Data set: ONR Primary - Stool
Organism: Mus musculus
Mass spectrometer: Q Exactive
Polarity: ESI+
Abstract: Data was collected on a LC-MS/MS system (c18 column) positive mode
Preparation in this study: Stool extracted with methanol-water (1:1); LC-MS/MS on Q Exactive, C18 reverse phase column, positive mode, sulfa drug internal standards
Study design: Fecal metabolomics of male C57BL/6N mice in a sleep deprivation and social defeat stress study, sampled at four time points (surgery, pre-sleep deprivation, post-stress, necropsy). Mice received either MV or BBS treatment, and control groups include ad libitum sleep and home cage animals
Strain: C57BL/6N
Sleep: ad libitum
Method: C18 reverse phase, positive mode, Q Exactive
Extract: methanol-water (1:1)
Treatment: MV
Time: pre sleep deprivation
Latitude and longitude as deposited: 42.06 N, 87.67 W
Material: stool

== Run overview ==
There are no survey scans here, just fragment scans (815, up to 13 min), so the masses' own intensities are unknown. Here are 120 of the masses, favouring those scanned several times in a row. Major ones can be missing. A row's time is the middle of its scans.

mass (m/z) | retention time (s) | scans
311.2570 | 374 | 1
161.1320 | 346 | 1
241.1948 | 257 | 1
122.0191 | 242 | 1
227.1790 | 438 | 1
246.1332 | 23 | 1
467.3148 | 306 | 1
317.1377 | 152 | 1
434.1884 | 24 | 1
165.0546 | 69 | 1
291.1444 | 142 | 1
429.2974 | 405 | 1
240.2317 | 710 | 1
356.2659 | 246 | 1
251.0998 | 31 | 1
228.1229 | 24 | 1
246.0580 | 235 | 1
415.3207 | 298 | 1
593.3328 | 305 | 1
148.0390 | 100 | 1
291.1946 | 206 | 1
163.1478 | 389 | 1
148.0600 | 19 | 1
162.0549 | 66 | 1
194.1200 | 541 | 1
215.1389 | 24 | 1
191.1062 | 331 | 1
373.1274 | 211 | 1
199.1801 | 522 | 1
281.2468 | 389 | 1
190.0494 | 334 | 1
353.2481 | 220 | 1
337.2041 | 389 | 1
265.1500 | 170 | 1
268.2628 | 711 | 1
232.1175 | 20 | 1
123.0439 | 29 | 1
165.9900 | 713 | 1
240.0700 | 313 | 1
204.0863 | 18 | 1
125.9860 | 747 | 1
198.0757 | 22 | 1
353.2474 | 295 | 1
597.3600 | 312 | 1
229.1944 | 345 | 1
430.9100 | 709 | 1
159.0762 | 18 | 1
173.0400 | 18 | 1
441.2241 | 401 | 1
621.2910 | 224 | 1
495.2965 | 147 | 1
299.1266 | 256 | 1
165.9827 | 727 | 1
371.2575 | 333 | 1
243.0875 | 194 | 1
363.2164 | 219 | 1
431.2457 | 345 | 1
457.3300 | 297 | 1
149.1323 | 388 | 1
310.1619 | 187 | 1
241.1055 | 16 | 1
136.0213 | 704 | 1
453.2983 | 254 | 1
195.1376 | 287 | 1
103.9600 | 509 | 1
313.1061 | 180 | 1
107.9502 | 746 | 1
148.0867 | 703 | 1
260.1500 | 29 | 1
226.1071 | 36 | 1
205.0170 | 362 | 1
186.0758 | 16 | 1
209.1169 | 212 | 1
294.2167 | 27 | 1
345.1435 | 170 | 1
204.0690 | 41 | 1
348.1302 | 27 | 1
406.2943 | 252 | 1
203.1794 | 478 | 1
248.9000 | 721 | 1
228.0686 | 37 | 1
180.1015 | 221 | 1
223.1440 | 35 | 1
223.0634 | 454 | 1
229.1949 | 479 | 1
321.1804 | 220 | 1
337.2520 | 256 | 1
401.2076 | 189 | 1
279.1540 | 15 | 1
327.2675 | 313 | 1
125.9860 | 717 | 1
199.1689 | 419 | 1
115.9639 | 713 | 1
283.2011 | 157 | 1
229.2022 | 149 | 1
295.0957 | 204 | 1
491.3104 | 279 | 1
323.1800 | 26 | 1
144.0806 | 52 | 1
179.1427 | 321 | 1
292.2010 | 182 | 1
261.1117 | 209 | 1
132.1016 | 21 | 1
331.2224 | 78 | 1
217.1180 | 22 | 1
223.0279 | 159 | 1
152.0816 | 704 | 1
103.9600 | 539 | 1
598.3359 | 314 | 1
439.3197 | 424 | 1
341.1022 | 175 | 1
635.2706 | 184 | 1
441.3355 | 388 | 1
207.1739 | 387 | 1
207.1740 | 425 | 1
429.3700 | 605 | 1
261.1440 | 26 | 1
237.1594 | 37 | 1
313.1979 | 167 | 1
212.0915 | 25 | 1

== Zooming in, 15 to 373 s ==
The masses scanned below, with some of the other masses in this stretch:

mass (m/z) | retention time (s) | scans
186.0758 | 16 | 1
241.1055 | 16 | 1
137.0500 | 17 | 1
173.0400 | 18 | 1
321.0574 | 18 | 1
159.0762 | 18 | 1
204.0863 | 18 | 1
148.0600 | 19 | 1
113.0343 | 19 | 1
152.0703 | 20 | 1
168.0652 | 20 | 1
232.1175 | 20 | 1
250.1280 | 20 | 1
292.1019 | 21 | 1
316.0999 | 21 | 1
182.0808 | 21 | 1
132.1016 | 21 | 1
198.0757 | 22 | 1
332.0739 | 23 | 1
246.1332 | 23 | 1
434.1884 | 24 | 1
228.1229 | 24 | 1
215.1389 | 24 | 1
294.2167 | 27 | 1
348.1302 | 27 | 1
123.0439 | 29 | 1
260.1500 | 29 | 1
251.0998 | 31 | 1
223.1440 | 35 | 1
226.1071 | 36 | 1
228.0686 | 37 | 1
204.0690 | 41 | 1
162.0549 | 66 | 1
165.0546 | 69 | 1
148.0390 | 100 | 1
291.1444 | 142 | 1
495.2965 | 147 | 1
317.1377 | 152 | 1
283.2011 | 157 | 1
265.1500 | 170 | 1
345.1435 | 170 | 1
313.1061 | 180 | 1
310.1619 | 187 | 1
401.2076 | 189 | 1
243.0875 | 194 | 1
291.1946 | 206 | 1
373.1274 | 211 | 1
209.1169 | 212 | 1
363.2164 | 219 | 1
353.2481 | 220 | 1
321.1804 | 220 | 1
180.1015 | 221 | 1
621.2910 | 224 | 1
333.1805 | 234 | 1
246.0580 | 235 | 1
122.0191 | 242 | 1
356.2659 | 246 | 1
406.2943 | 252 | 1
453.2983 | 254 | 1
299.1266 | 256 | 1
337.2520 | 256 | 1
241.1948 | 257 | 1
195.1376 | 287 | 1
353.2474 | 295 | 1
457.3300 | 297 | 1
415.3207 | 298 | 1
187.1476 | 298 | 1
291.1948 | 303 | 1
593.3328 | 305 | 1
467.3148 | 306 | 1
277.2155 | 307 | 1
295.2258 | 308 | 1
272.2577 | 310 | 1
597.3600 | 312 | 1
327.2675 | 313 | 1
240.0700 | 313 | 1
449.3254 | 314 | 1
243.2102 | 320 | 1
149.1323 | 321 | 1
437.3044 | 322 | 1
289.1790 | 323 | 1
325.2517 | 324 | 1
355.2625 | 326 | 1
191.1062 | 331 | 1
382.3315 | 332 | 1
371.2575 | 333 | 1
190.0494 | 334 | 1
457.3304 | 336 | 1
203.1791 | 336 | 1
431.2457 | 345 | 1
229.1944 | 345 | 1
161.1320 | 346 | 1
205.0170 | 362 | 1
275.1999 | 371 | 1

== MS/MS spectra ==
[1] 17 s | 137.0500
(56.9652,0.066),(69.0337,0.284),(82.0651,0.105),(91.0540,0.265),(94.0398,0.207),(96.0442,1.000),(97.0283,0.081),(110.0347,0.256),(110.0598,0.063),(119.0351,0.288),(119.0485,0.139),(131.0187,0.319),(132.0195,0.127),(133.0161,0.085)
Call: Formula: undetermined. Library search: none.

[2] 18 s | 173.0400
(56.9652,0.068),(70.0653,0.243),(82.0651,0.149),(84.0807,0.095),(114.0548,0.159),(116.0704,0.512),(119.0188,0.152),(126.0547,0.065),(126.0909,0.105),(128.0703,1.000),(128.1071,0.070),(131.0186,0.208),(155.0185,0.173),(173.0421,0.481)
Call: Low-mass fragments fit 70.0653 C4H8N+. Formula: undetermined. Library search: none.

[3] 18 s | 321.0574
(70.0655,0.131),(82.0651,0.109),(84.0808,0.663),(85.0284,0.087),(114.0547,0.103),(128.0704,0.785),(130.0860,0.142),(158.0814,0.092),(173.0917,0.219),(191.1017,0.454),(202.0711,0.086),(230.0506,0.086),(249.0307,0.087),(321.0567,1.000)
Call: Low-mass fragments fit 173.0917 C7H13N2O3+, 130.0860 C6H12NO2+, 128.0704 C6H10NO2+, 114.0547 C5H8NO2+, 85.0284 C4H5O2+, 84.0808 C5H10N+, 82.0651 C5H8N+, 70.0655 C4H8N+. Formula candidates: C11H17N2O5S2+, score 0.10. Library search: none.

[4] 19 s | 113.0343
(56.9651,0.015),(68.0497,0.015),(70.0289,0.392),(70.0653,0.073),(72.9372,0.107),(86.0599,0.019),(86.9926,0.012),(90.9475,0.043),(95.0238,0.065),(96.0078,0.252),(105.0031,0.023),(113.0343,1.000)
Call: [M+H]+ of Uracil (C4H4N2O2); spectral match. O=c1cc[nH]c(=O)[nH]1 No standard was run, so an isomer is possible.
Peaks:
- m/z 113.0343 precursor
- m/z 96.0078 C4H2NO2+ (NH3 lost)
- m/z 95.0238 C4H3N2O+ (H2O lost)
- m/z 70.0289 C3H4NO+ (HNCO lost)

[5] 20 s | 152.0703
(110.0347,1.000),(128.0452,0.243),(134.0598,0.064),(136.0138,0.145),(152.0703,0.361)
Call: Composition C8H10NO2+; not identified further. This scan alone may not settle the call. Some main peaks are unassigned, so the spectrum may be mixed.

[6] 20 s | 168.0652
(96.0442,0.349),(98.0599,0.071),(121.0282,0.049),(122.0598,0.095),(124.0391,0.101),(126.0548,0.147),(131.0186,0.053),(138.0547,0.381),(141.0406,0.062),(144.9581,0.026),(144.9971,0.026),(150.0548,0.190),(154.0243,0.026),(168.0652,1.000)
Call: Composition C8H10NO3+; not identified further. Confidence 1.00.
Peaks:
- m/z 168.0652 precursor
- m/z 150.0548 C8H8NO2+ (H2O lost)
- m/z 138.0547 C7H8NO2+ (CH2O lost)
- m/z 126.0548 C6H8NO2+ (C2H2O lost)
- m/z 124.0391 C6H6NO2+ (C2H4O lost)
- m/z 122.0598 C7H8NO+ (CH2O2 lost)
- m/z 121.0282 C7H5O2+ (CH5NO lost)
- m/z 98.0599 C5H8NO+ (C3H2O2 lost)
- m/z 96.0442 C5H6NO+ (C3H4O2 lost)

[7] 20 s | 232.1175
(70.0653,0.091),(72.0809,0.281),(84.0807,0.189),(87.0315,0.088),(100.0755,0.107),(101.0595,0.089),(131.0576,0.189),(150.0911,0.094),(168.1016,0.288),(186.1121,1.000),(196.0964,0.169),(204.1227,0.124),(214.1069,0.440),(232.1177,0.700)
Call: Composition C10H18NO5+; not identified further. Confidence 0.99. Class: Carboxylic acids and derivatives.
Peaks:
- m/z 232.1177 precursor
- m/z 214.1069 C10H16NO4+ (H2O lost)
- m/z 204.1227 C9H18NO4+ (CO lost)
- m/z 196.0964 C10H14NO3+ (2 H2O lost)
- m/z 186.1121 C9H16NO3+ (CH2O2 lost)
- m/z 168.1016 C9H14NO2+ (CH2O2 + H2O lost)
- m/z 150.0911 C9H12NO+
- m/z 101.0595 C5H9O2+
- m/z 100.0755 C5H10NO+
- m/z 84.0807 C5H10N+
- m/z 72.0809 C4H10N+
- m/z 70.0653 C4H8N+

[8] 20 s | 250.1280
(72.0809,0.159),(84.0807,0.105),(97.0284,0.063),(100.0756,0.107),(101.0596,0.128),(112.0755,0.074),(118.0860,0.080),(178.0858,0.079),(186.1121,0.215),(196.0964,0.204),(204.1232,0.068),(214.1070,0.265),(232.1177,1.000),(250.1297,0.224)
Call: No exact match. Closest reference: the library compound, CC(CO)NC(C=O)C(O)C(O)C(O)CO ([M+H]+ 238.1285), shifted by +12.0000 (+C). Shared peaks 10, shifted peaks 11. Likely C10H19NO6, observed as [M+H]+. The formula is firmer than the structure.
Peaks:
- m/z 250.1297 precursor
- m/z 232.1177 C10H18NO5+ (H2O lost)
- m/z 214.1070 C10H16NO4+ (2 H2O lost)
- m/z 196.0964 C10H14NO3+ (3 H2O lost)
- m/z 186.1121 C9H16NO3+ (CH2O2 + H2O lost)
- m/z 178.0858 C10H12NO2+
- m/z 118.0860 C5H12NO2+
- m/z 112.0755 C6H10NO+
- m/z 100.0756 C5H10NO+
- m/z 97.0284 C5H5O2+
- m/z 84.0807 C5H10N+

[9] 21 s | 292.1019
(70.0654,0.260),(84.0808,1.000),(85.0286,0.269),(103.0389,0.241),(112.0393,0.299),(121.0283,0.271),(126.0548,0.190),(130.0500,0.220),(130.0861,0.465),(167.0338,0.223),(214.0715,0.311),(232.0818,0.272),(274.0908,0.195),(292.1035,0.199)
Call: Composition C11H18NO8+; not identified further. Confidence 0.97.
Peaks:
- m/z 292.1035 precursor
- m/z 274.0908 C11H16NO7+ (H2O lost)
- m/z 232.0818 C9H14NO6+ (C2H4O2 lost)
- m/z 214.0715 C9H12NO5+ (C2H6O3 lost)
- m/z 167.0338 C8H7O4+
- m/z 130.0861 C6H12NO2+
- m/z 130.0500 C5H8NO3+
- m/z 126.0548 C6H8NO2+
- m/z 121.0283 C7H5O2+
- m/z 112.0393 C5H6NO2+
- m/z 103.0389 C4H7O3+
- m/z 85.0286 C4H5O2+
- m/z 84.0808 C5H10N+
- m/z 70.0654 C4H8N+

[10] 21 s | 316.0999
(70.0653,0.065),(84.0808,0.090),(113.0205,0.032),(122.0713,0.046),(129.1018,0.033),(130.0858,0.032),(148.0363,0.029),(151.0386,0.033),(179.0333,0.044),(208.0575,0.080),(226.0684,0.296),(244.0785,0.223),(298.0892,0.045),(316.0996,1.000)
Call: [M+Na]+ of C11H19NO8. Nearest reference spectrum N-Acetylmuramic Acid, CC(=O)NC1C(O)OC(CO)C(O)C1OC(C)C(=O)O; the fit is partial, so an isomer is as likely.
Peaks:
- m/z 316.0996 precursor
- m/z 298.0892 C11H17NNaO7+ (H2O lost)
- m/z 244.0785 C8H15NNaO6+ (C3H4O2 lost)
- m/z 226.0684 C8H13NNaO5+ (C3H6O3 lost)
- m/z 208.0575 C8H11NNaO4+
- m/z 148.0363 C6H7NNaO2+
- m/z 113.0205 C3H6NaO3+

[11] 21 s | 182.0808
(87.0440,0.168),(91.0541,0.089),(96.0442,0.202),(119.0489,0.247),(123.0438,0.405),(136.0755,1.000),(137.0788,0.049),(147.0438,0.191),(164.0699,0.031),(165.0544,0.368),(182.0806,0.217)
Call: Tyrosine, C9H11NO3, [M+H]+, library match (level 2). SMILES c1cc(O)ccc1CC(N)C(=O)O. Belongs to Organic acids and derivatives > Carboxylic acids and derivatives.
Peaks:
- m/z 182.0806 precursor
- m/z 165.0544 C9H9O3+ (NH3 lost)
- m/z 147.0438 C9H7O2+ (H2O + NH3 lost)
- m/z 136.0755 C8H10NO+ (CH2O2 lost)
- m/z 123.0438 C7H7O2+ (C2H5NO lost)
- m/z 119.0489 C8H7O+ (CH5NO2 lost)
- m/z 91.0541 C7H7+ (C2H5NO3 lost)

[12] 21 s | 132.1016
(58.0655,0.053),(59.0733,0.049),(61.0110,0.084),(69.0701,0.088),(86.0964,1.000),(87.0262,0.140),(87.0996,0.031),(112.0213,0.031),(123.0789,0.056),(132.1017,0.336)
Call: Ion C6H14NO2+, likely [M+H]+ of C6H13NO2; structure open. Confidence 0.99. Class: Carboxylic acids and derivatives.
Peaks:
- m/z 132.1017 precursor
- m/z 86.0964 C5H12N+ (CH2O2 lost)
- m/z 69.0701 C5H9+ (CH5NO2 lost)
- m/z 58.0655 C3H8N+ (C3H6O2 lost)
Ranked candidates for C6H13NO2 [M+H]+:
- Leucine, CC(C)CC(N)C(=O)O (0.29)
- Isoleucine, CCC(C)C(N)C(=O)O (0.13)
- Norleucine, CCCCC(N)C(=O)O (0.03)
- not listed (0.55)

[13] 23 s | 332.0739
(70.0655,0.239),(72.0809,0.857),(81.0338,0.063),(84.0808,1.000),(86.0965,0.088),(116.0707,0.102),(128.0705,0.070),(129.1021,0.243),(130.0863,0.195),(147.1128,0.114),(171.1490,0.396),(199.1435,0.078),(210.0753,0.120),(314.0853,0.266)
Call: Elutes with scan 10, and the two masses fit one molecule, C11H19NO8, as [M+Na]+ there and [M+K]+ here. From this scan alone: Low-mass fragments fit 147.1128 C6H15N2O2+, 130.0863 C6H12NO2+, 129.1021 C6H13N2O+, 128.0705 C6H10NO2+, 116.0707 C5H10NO2+, 86.0965 C5H12N+, 84.0808 C5H10N+, 81.0338 C5H5O+, 72.0809 C4H10N+, 70.0655 C4H8N+. Formula: undetermined. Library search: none.

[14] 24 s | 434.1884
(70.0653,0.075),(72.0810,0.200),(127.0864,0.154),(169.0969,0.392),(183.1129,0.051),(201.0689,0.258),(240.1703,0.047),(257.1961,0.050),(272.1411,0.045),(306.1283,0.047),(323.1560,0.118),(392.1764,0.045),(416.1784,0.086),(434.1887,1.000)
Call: Ion C17H32N5O4S2+, likely [M+H]+ of C17H31N5O4S2; structure open. Confidence 0.87. Class: Carboxylic acids and derivatives.
Peaks:
- m/z 434.1887 precursor
- m/z 416.1784 C17H30N5O3S2+ (H2O lost)
- m/z 323.1560 C12H27N4O2S2+
- m/z 257.1961 C12H25N4O2+
- m/z 240.1703 C12H22N3O2+
- m/z 183.1129 C9H15N2O2+
- m/z 169.0969 C8H13N2O2+
- m/z 127.0864 C6H11N2O+
- m/z 72.0810 C4H10N+
- m/z 70.0653 C4H8N+

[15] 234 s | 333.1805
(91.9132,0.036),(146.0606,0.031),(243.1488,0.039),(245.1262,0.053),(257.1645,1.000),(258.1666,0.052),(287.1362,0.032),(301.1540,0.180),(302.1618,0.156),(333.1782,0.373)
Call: Best ion formula, uncertain: C18H25N2O4+. Confidence 0.77.
Peaks:
- m/z 333.1782 precursor
- m/z 302.1618 C17H22N2O3+•
- m/z 301.1540 C17H21N2O3+ (CH4O lost)
- m/z 257.1645 C16H21N2O+ (C2H4O3 lost)

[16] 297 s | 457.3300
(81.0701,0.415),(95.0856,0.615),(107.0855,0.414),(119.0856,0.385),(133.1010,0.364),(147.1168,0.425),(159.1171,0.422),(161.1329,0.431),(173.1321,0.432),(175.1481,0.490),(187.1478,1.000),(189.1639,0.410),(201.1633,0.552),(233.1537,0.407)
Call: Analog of Platanic acid (CC(=O)C1CCC2(C(=O)O)CCC3(C)C(CCC4C5(C)CCC(O)C(C)(C)C5CCC43C)C12); mass difference -2.0157, -H2. 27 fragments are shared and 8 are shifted. Formula C29H44O4, [M+H]+. Probably two fewer hydrogens (one more ring or double bond); the site is not known. The link is tentative.
Peaks:
- m/z 233.1537 C15H21O2+
- m/z 201.1633 C15H21+
- m/z 189.1639 C14H21+
- m/z 187.1478 C14H19+
- m/z 175.1481 C13H19+
- m/z 173.1321 C13H17+
- m/z 161.1329 C12H17+
- m/z 159.1171 C12H15+
- m/z 147.1168 C11H15+
- m/z 133.1010 C10H13+
- m/z 119.0856 C9H11+
- m/z 107.0855 C8H11+
- m/z 95.0856 C7H11+
- m/z 81.0701 C6H9+

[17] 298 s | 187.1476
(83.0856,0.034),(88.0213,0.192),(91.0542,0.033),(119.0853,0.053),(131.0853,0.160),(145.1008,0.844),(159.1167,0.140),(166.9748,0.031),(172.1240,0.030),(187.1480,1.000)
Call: Composition C14H19+; not identified further. Confidence 1.00.
Peaks:
- m/z 187.1480 precursor
- m/z 159.1167 C12H15+ (C2H4 lost)
- m/z 145.1008 C11H13+ (C3H6 lost)
- m/z 131.0853 C10H11+ (C4H8 lost)
- m/z 119.0853 C9H11+ (C5H8 lost)
- m/z 83.0856 C6H11+

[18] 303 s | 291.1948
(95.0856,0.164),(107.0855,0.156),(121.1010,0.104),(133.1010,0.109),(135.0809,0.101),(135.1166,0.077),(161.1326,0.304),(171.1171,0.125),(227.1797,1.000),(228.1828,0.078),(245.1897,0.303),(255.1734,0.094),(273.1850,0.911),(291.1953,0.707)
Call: Ion C18H27O3+, likely [M+H]+ of C18H26O3; structure open. Confidence 0.94.
Peaks:
- m/z 291.1953 precursor
- m/z 273.1850 C18H25O2+ (H2O lost)
- m/z 255.1734 C18H23O+ (2 H2O lost)
- m/z 245.1897 C17H25O+ (CH2O2 lost)
- m/z 227.1797 C17H23+ (CH2O2 + H2O lost)
- m/z 171.1171 C13H15+
- m/z 161.1326 C12H17+
- m/z 135.1166 C10H15+
- m/z 135.0809 C9H11O+
- m/z 133.1010 C10H13+
- m/z 121.1010 C9H13+
- m/z 107.0855 C8H11+
- m/z 95.0856 C7H11+

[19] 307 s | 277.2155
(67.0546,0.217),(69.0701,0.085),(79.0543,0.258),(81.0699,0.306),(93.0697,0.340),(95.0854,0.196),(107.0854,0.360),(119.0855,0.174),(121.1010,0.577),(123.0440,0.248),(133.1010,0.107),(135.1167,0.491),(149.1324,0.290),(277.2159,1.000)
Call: Composition C18H29O2+; not identified further. Confidence 1.00. Class: Fatty Acyls.
Peaks:
- m/z 277.2159 precursor
- m/z 149.1324 C11H17+
- m/z 135.1167 C10H15+
- m/z 133.1010 C10H13+
- m/z 123.0440 C7H7O2+
- m/z 121.1010 C9H13+
- m/z 119.0855 C9H11+
- m/z 107.0854 C8H11+
- m/z 95.0854 C7H11+
- m/z 93.0697 C7H9+
- m/z 81.0699 C6H9+
- m/z 79.0543 C6H7+
- m/z 69.0701 C5H9+
- m/z 67.0546 C5H7+

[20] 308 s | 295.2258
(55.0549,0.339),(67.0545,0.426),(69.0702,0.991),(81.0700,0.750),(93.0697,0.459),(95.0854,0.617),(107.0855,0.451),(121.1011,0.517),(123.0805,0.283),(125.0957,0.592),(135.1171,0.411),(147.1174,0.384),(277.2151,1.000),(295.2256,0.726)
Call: Composition C18H31O3+; not identified further. Confidence 1.00.
Peaks:
- m/z 295.2256 precursor
- m/z 277.2151 C18H29O2+ (H2O lost)
- m/z 147.1174 C11H15+
- m/z 135.1171 C10H15+
- m/z 125.0957 C8H13O+
- m/z 123.0805 C8H11O+
- m/z 121.1011 C9H13+
- m/z 107.0855 C8H11+
- m/z 95.0854 C7H11+
- m/z 93.0697 C7H9+
- m/z 81.0700 C6H9+
- m/z 69.0702 C5H9+
- m/z 67.0545 C5H7+
- m/z 55.0549 C4H7+

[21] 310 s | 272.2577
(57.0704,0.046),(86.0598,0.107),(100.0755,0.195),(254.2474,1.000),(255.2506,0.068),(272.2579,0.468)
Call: Ion C16H34NO2+, likely [M+H]+ of C16H33NO2; structure open. Confidence 0.81.
Peaks:
- m/z 272.2579 precursor
- m/z 254.2474 C16H32NO+ (H2O lost)
- m/z 100.0755 C5H10NO+
- m/z 86.0598 C4H8NO+
- m/z 57.0704 C4H9+
Ranked candidates for C16H33NO2 [M+H]+:
- CCCCCCCCCCCCN1CCOC(O)C1 (in silico) (0.11)
- not listed (0.89)

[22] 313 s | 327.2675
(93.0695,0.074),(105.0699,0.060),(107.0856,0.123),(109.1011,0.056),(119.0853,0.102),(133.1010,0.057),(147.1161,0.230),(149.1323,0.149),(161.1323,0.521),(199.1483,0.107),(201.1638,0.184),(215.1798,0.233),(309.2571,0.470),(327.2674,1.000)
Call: Composition C23H35O+; not identified further. Confidence 1.00. Class: Steroids and steroid derivatives.
Peaks:
- m/z 327.2674 precursor
- m/z 309.2571 C23H33+ (H2O lost)
- m/z 215.1798 C16H23+
- m/z 201.1638 C15H21+
- m/z 199.1483 C15H19+
- m/z 161.1323 C12H17+
- m/z 149.1323 C11H17+
- m/z 147.1161 C11H15+
- m/z 133.1010 C10H13+
- m/z 119.0853 C9H11+
- m/z 109.1011 C8H13+
- m/z 107.0856 C8H11+
- m/z 105.0699 C8H9+
- m/z 93.0695 C7H9+
Ranked candidates for C23H34O [M+H]+:
- C=C1C=CCC23CCC4C(CCC5CC(O)CCC54C)C2CCC13 (0.07)
- C#CC(C)C1CCC2C3CC=C4CC(O)CCC4(C)C3CCC12C (0.06)
- CC1CC(O)CC2CCC3=C4CCC5CCCCC5C4=CCC3C12 (0.03)
- not listed (0.84)

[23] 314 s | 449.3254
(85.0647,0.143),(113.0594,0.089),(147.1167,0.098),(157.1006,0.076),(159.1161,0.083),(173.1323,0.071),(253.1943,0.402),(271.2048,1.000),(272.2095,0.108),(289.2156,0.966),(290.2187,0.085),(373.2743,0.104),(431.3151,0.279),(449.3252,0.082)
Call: Composition C27H45O5+; not identified further. Confidence 1.00. Class: Steroids and steroid derivatives.
Peaks:
- m/z 449.3252 precursor
- m/z 431.3151 C27H43O4+ (H2O lost)
- m/z 373.2743 C24H37O3+ (C3H8O2 lost)
- m/z 289.2156 C19H29O2+
- m/z 271.2048 C19H27O+
- m/z 173.1323 C13H17+
- m/z 159.1161 C12H15+
- m/z 157.1006 C12H13+
- m/z 147.1167 C11H15+
- m/z 113.0594 C6H9O2+
- m/z 85.0647 C5H9O+

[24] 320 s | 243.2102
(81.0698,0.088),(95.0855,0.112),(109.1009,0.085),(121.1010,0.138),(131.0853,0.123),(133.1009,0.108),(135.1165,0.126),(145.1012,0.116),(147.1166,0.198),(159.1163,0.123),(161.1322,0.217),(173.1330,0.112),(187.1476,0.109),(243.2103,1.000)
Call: Composition C18H27+; not identified further. Confidence 1.00.
Peaks:
- m/z 243.2103 precursor
- m/z 187.1476 C14H19+ (C4H8 lost)
- m/z 173.1330 C13H17+ (C5H10 lost)
- m/z 161.1322 C12H17+ (C6H10 lost)
- m/z 159.1163 C12H15+ (C6H12 lost)
- m/z 147.1166 C11H15+ (C7H12 lost)
- m/z 145.1012 C11H13+ (C7H14 lost)
- m/z 135.1165 C10H15+
- m/z 133.1009 C10H13+
- m/z 131.0853 C10H11+
- m/z 121.1010 C9H13+
- m/z 109.1009 C8H13+
- m/z 95.0855 C7H11+
- m/z 81.0698 C6H9+
Ranked candidates for C18H28O [M+H-H2O]+:
- CCC=CCC=CCC=CC=CC(O)CC=CCC (in silico) (0.04)
- CCC=CCC=CC=CC(O)CC=CCC=CCC (in silico) (0.03)
- CCC=CCC=CCC=CCC=CC=CC(O)CC (in silico) (0.03)
- not listed (0.90)

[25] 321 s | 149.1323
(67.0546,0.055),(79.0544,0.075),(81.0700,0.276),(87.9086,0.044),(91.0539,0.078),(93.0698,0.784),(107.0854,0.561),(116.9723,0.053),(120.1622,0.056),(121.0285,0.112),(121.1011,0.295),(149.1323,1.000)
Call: Composition C11H17+; not identified further. Confidence 1.00.
Peaks:
- m/z 149.1323 precursor
- m/z 121.1011 C9H13+ (C2H4 lost)
- m/z 107.0854 C8H11+ (C3H6 lost)
- m/z 93.0698 C7H9+ (C4H8 lost)
- m/z 91.0539 C7H7+ (C4H10 lost)
- m/z 81.0700 C6H9+ (C5H8 lost)
- m/z 79.0544 C6H7+ (C5H10 lost)
- m/z 67.0546 C5H7+ (C6H10 lost)

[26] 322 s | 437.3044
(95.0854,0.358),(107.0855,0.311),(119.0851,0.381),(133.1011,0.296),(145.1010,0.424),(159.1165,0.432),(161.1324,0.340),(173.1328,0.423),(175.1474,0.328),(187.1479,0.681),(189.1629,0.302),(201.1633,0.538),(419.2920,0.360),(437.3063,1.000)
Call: Composition C29H41O3+; not identified further. Confidence 1.00.
Peaks:
- m/z 437.3063 precursor
- m/z 201.1633 C15H21+
- m/z 189.1629 C14H21+
- m/z 187.1479 C14H19+
- m/z 175.1474 C13H19+
- m/z 173.1328 C13H17+
- m/z 161.1324 C12H17+
- m/z 159.1165 C12H15+
- m/z 145.1010 C11H13+
- m/z 133.1011 C10H13+
- m/z 119.0851 C9H11+
- m/z 107.0855 C8H11+
- m/z 95.0854 C7H11+

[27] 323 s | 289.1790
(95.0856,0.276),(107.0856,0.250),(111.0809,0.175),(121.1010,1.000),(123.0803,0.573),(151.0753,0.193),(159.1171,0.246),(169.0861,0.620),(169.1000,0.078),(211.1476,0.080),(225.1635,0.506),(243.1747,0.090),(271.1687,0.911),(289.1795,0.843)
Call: Composition C18H25O3+; not identified further. Confidence 0.99.
Peaks:
- m/z 289.1795 precursor
- m/z 271.1687 C18H23O2+ (H2O lost)
- m/z 243.1747 C17H23O+ (CH2O2 lost)
- m/z 225.1635 C17H21+ (CH2O2 + H2O lost)
- m/z 211.1476 C16H19+ (C2H6O3 lost)
- m/z 169.1000 C13H13+
- m/z 169.0861 C9H13O3+
- m/z 159.1171 C12H15+
- m/z 151.0753 C9H11O2+
- m/z 123.0803 C8H11O+
- m/z 121.1010 C9H13+
- m/z 111.0809 C7H11O+
- m/z 107.0856 C8H11+
- m/z 95.0856 C7H11+

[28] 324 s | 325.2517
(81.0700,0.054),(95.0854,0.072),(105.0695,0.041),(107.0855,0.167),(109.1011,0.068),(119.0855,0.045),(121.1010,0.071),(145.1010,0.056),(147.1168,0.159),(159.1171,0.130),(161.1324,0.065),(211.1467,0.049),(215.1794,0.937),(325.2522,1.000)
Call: Composition C23H33O+; not identified further. Confidence 0.99.
Peaks:
- m/z 325.2522 precursor
- m/z 215.1794 C16H23+
- m/z 161.1324 C12H17+
- m/z 159.1171 C12H15+
- m/z 147.1168 C11H15+
- m/z 145.1010 C11H13+
- m/z 121.1010 C9H13+
- m/z 119.0855 C9H11+
- m/z 109.1011 C8H13+
- m/z 107.0855 C8H11+
- m/z 105.0695 C8H9+
- m/z 95.0854 C7H11+
- m/z 81.0700 C6H9+

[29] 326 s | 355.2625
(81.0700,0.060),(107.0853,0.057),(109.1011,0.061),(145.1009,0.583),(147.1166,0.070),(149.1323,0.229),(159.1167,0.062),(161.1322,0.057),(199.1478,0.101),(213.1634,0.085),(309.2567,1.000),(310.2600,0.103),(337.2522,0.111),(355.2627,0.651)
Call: Composition C24H35O2+; not identified further. Confidence 1.00. Class: Steroids and steroid derivatives.
Peaks:
- m/z 355.2627 precursor
- m/z 337.2522 C24H33O+ (H2O lost)
- m/z 309.2567 C23H33+ (CH2O2 lost)
- m/z 213.1634 C16H21+
- m/z 199.1478 C15H19+
- m/z 161.1322 C12H17+
- m/z 159.1167 C12H15+
- m/z 149.1323 C11H17+
- m/z 147.1166 C11H15+
- m/z 145.1009 C11H13+
- m/z 109.1011 C8H13+
- m/z 107.0853 C8H11+
- m/z 81.0700 C6H9+

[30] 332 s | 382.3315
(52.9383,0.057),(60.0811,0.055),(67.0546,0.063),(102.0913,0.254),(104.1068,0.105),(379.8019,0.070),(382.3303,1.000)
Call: Best ion formula, uncertain: C23H44NO3+. Confidence 0.61. Class: Fatty Acyls.
Peaks:
- m/z 382.3303 precursor
- m/z 104.1068 C5H14NO+
- m/z 102.0913 C5H12NO+
- m/z 67.0546 C5H7+
- m/z 60.0811 C3H10N+
Ranked candidates for C23H44NO3 [M]+:
- CCCCCC=CCC=CCCCCCCCC(=O)OOCC[N+](C)(C)C (in silico) (0.10)
- not listed (0.90)

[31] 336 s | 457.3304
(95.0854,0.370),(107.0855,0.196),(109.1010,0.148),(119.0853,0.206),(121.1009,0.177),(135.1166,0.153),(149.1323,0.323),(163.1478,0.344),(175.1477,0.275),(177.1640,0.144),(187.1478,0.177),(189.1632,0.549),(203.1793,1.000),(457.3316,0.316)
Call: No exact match. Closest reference: 3-Hydroxy-11-ursen-28,13-olide, CC1CCC23CCC4(C)C5(C)CCC6C(C)(C)C(O)CCC6(C)C5C=CC4(OC2=O)C3C1C ([M+H]+ 455.3520), shifted by +1.9793 (+O -CH2). 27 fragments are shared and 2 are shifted. So [M+H]+ of C29H44O4. The link is tentative.
Peaks:
- m/z 457.3316 precursor
- m/z 203.1793 C15H23+
- m/z 189.1632 C14H21+
- m/z 187.1478 C14H19+
- m/z 177.1640 C13H21+
- m/z 175.1477 C13H19+
- m/z 163.1478 C12H19+
- m/z 149.1323 C11H17+
- m/z 135.1166 C10H15+
- m/z 121.1009 C9H13+
- m/z 119.0853 C9H11+
- m/z 109.1010 C8H13+
- m/z 107.0855 C8H11+
- m/z 95.0854 C7H11+

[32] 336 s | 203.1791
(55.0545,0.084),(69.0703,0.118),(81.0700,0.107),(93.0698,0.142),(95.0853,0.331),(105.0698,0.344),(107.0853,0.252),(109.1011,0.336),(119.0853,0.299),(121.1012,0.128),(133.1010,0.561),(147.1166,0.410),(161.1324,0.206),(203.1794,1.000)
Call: Composition C15H23+; not identified further. Confidence 1.00.
Peaks:
- m/z 203.1794 precursor
- m/z 161.1324 C12H17+ (C3H6 lost)
- m/z 147.1166 C11H15+ (C4H8 lost)
- m/z 133.1010 C10H13+ (C5H10 lost)
- m/z 121.1012 C9H13+ (C6H10 lost)
- m/z 119.0853 C9H11+ (C6H12 lost)
- m/z 109.1011 C8H13+ (C7H10 lost)
- m/z 107.0853 C8H11+ (C7H12 lost)
- m/z 105.0698 C8H9+ (C7H14 lost)
- m/z 95.0853 C7H11+
- m/z 93.0698 C7H9+
- m/z 81.0700 C6H9+
- m/z 69.0703 C5H9+
- m/z 55.0545 C4H7+

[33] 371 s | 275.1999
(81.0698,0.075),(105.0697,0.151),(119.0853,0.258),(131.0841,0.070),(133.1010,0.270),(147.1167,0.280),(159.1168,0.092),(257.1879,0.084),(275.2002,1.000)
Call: Composition C18H27O2+; not identified further. This scan alone may not settle the call. Confidence 0.95.
Peaks:
- m/z 275.2002 precursor
- m/z 159.1168 C12H15+
- m/z 147.1167 C11H15+
- m/z 133.1010 C10H13+
- m/z 119.0853 C9H11+
- m/z 105.0697 C8H9+
- m/z 81.0698 C6H9+

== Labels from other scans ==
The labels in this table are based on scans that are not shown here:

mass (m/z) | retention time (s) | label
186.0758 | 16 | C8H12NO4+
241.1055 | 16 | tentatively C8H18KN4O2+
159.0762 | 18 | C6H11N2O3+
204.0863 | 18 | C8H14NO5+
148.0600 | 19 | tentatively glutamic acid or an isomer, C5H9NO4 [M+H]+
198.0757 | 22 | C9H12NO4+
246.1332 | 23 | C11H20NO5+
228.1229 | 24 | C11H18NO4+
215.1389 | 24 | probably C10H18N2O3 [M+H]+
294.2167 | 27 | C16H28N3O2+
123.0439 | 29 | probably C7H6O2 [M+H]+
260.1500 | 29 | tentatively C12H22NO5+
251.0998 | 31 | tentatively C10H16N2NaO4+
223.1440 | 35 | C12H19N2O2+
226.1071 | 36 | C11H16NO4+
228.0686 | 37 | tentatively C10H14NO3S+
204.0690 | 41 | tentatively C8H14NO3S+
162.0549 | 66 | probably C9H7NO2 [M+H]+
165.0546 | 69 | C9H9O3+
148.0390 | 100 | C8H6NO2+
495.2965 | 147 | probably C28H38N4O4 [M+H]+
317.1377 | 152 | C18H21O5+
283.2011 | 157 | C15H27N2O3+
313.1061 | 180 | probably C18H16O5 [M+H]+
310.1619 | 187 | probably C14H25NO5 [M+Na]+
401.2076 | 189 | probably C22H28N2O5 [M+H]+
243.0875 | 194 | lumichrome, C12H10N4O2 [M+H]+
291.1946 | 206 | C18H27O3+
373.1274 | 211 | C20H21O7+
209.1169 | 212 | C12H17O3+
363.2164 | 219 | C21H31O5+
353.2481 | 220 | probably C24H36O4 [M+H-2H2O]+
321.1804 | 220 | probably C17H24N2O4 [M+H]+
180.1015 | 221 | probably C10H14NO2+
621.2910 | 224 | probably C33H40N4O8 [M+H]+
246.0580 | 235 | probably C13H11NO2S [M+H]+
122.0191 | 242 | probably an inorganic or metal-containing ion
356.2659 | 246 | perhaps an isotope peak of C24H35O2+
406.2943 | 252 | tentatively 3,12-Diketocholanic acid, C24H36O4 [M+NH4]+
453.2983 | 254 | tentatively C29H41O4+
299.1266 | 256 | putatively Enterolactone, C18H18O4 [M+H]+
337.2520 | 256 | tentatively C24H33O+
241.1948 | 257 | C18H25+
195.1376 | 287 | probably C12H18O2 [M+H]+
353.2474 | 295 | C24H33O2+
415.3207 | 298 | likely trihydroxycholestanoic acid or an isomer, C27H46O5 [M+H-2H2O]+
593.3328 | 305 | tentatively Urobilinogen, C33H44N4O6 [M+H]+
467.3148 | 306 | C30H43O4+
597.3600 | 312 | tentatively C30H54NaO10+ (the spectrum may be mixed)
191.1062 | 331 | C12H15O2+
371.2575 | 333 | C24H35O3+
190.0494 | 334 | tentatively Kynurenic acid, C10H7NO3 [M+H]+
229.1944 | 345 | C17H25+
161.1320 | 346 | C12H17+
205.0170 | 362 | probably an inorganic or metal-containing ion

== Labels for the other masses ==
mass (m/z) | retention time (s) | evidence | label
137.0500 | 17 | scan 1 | unknown
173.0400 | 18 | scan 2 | unknown
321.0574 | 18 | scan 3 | unknown
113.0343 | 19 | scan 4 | putatively Uracil, C4H4N2O2 [M+H]+
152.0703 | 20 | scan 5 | probably C8H10NO2+ (the spectrum may be mixed)
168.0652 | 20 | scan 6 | C8H10NO3+
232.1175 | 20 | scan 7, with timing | probably [M+H-H2O]+ of the molecule that gives 250.1280 (C10H19NO6)
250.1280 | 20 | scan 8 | probably C10H19NO6 [M+H]+
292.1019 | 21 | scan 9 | C11H18NO8+
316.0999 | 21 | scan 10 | tentatively N-Acetylmuramic Acid or an isomer, C11H19NO8 [M+Na]+
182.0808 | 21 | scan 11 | putatively Tyrosine, C9H11NO3 [M+H]+
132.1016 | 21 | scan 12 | probably C6H13NO2 [M+H]+
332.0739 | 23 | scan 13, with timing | probably [M+K]+ of the molecule that gives 316.0999 (tentatively N-Acetylmuramic Acid or an isomer)
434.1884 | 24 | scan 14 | probably C17H31N5O4S2 [M+H]+
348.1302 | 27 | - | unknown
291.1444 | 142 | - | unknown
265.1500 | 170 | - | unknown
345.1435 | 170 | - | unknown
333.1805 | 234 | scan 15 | tentatively C18H25N2O4+
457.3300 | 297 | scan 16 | probably C29H44O4 [M+H]+
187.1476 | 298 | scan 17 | C14H19+
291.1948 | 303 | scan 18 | probably C18H26O3 [M+H]+
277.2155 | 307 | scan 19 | C18H29O2+
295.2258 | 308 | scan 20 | C18H31O3+
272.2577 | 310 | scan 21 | probably C16H33NO2 [M+H]+
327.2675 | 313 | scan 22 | C23H35O+
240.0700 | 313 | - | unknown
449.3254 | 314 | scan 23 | C27H45O5+
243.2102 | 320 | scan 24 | C18H27+
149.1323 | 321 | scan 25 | C11H17+
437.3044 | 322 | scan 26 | C29H41O3+
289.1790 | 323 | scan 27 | C18H25O3+
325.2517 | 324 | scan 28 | C23H33O+
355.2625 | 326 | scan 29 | C24H35O2+
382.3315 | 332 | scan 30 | tentatively C23H44NO3+
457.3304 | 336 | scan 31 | probably C29H44O4 [M+H]+
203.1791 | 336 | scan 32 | C15H23+
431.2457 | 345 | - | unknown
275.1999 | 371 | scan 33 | probably C18H27O2+

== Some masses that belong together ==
- At 20 s, 2 masses probably come from one molecule, C10H19NO6: 250.1280 [M+H]+ and 232.1175 [M+H-H2O]+.
- At 21 s, 2 masses probably come from one molecule, tentatively N-Acetylmuramic Acid or an isomer (C11H19NO8): 316.0999 [M+Na]+ and 332.0739 [M+K]+.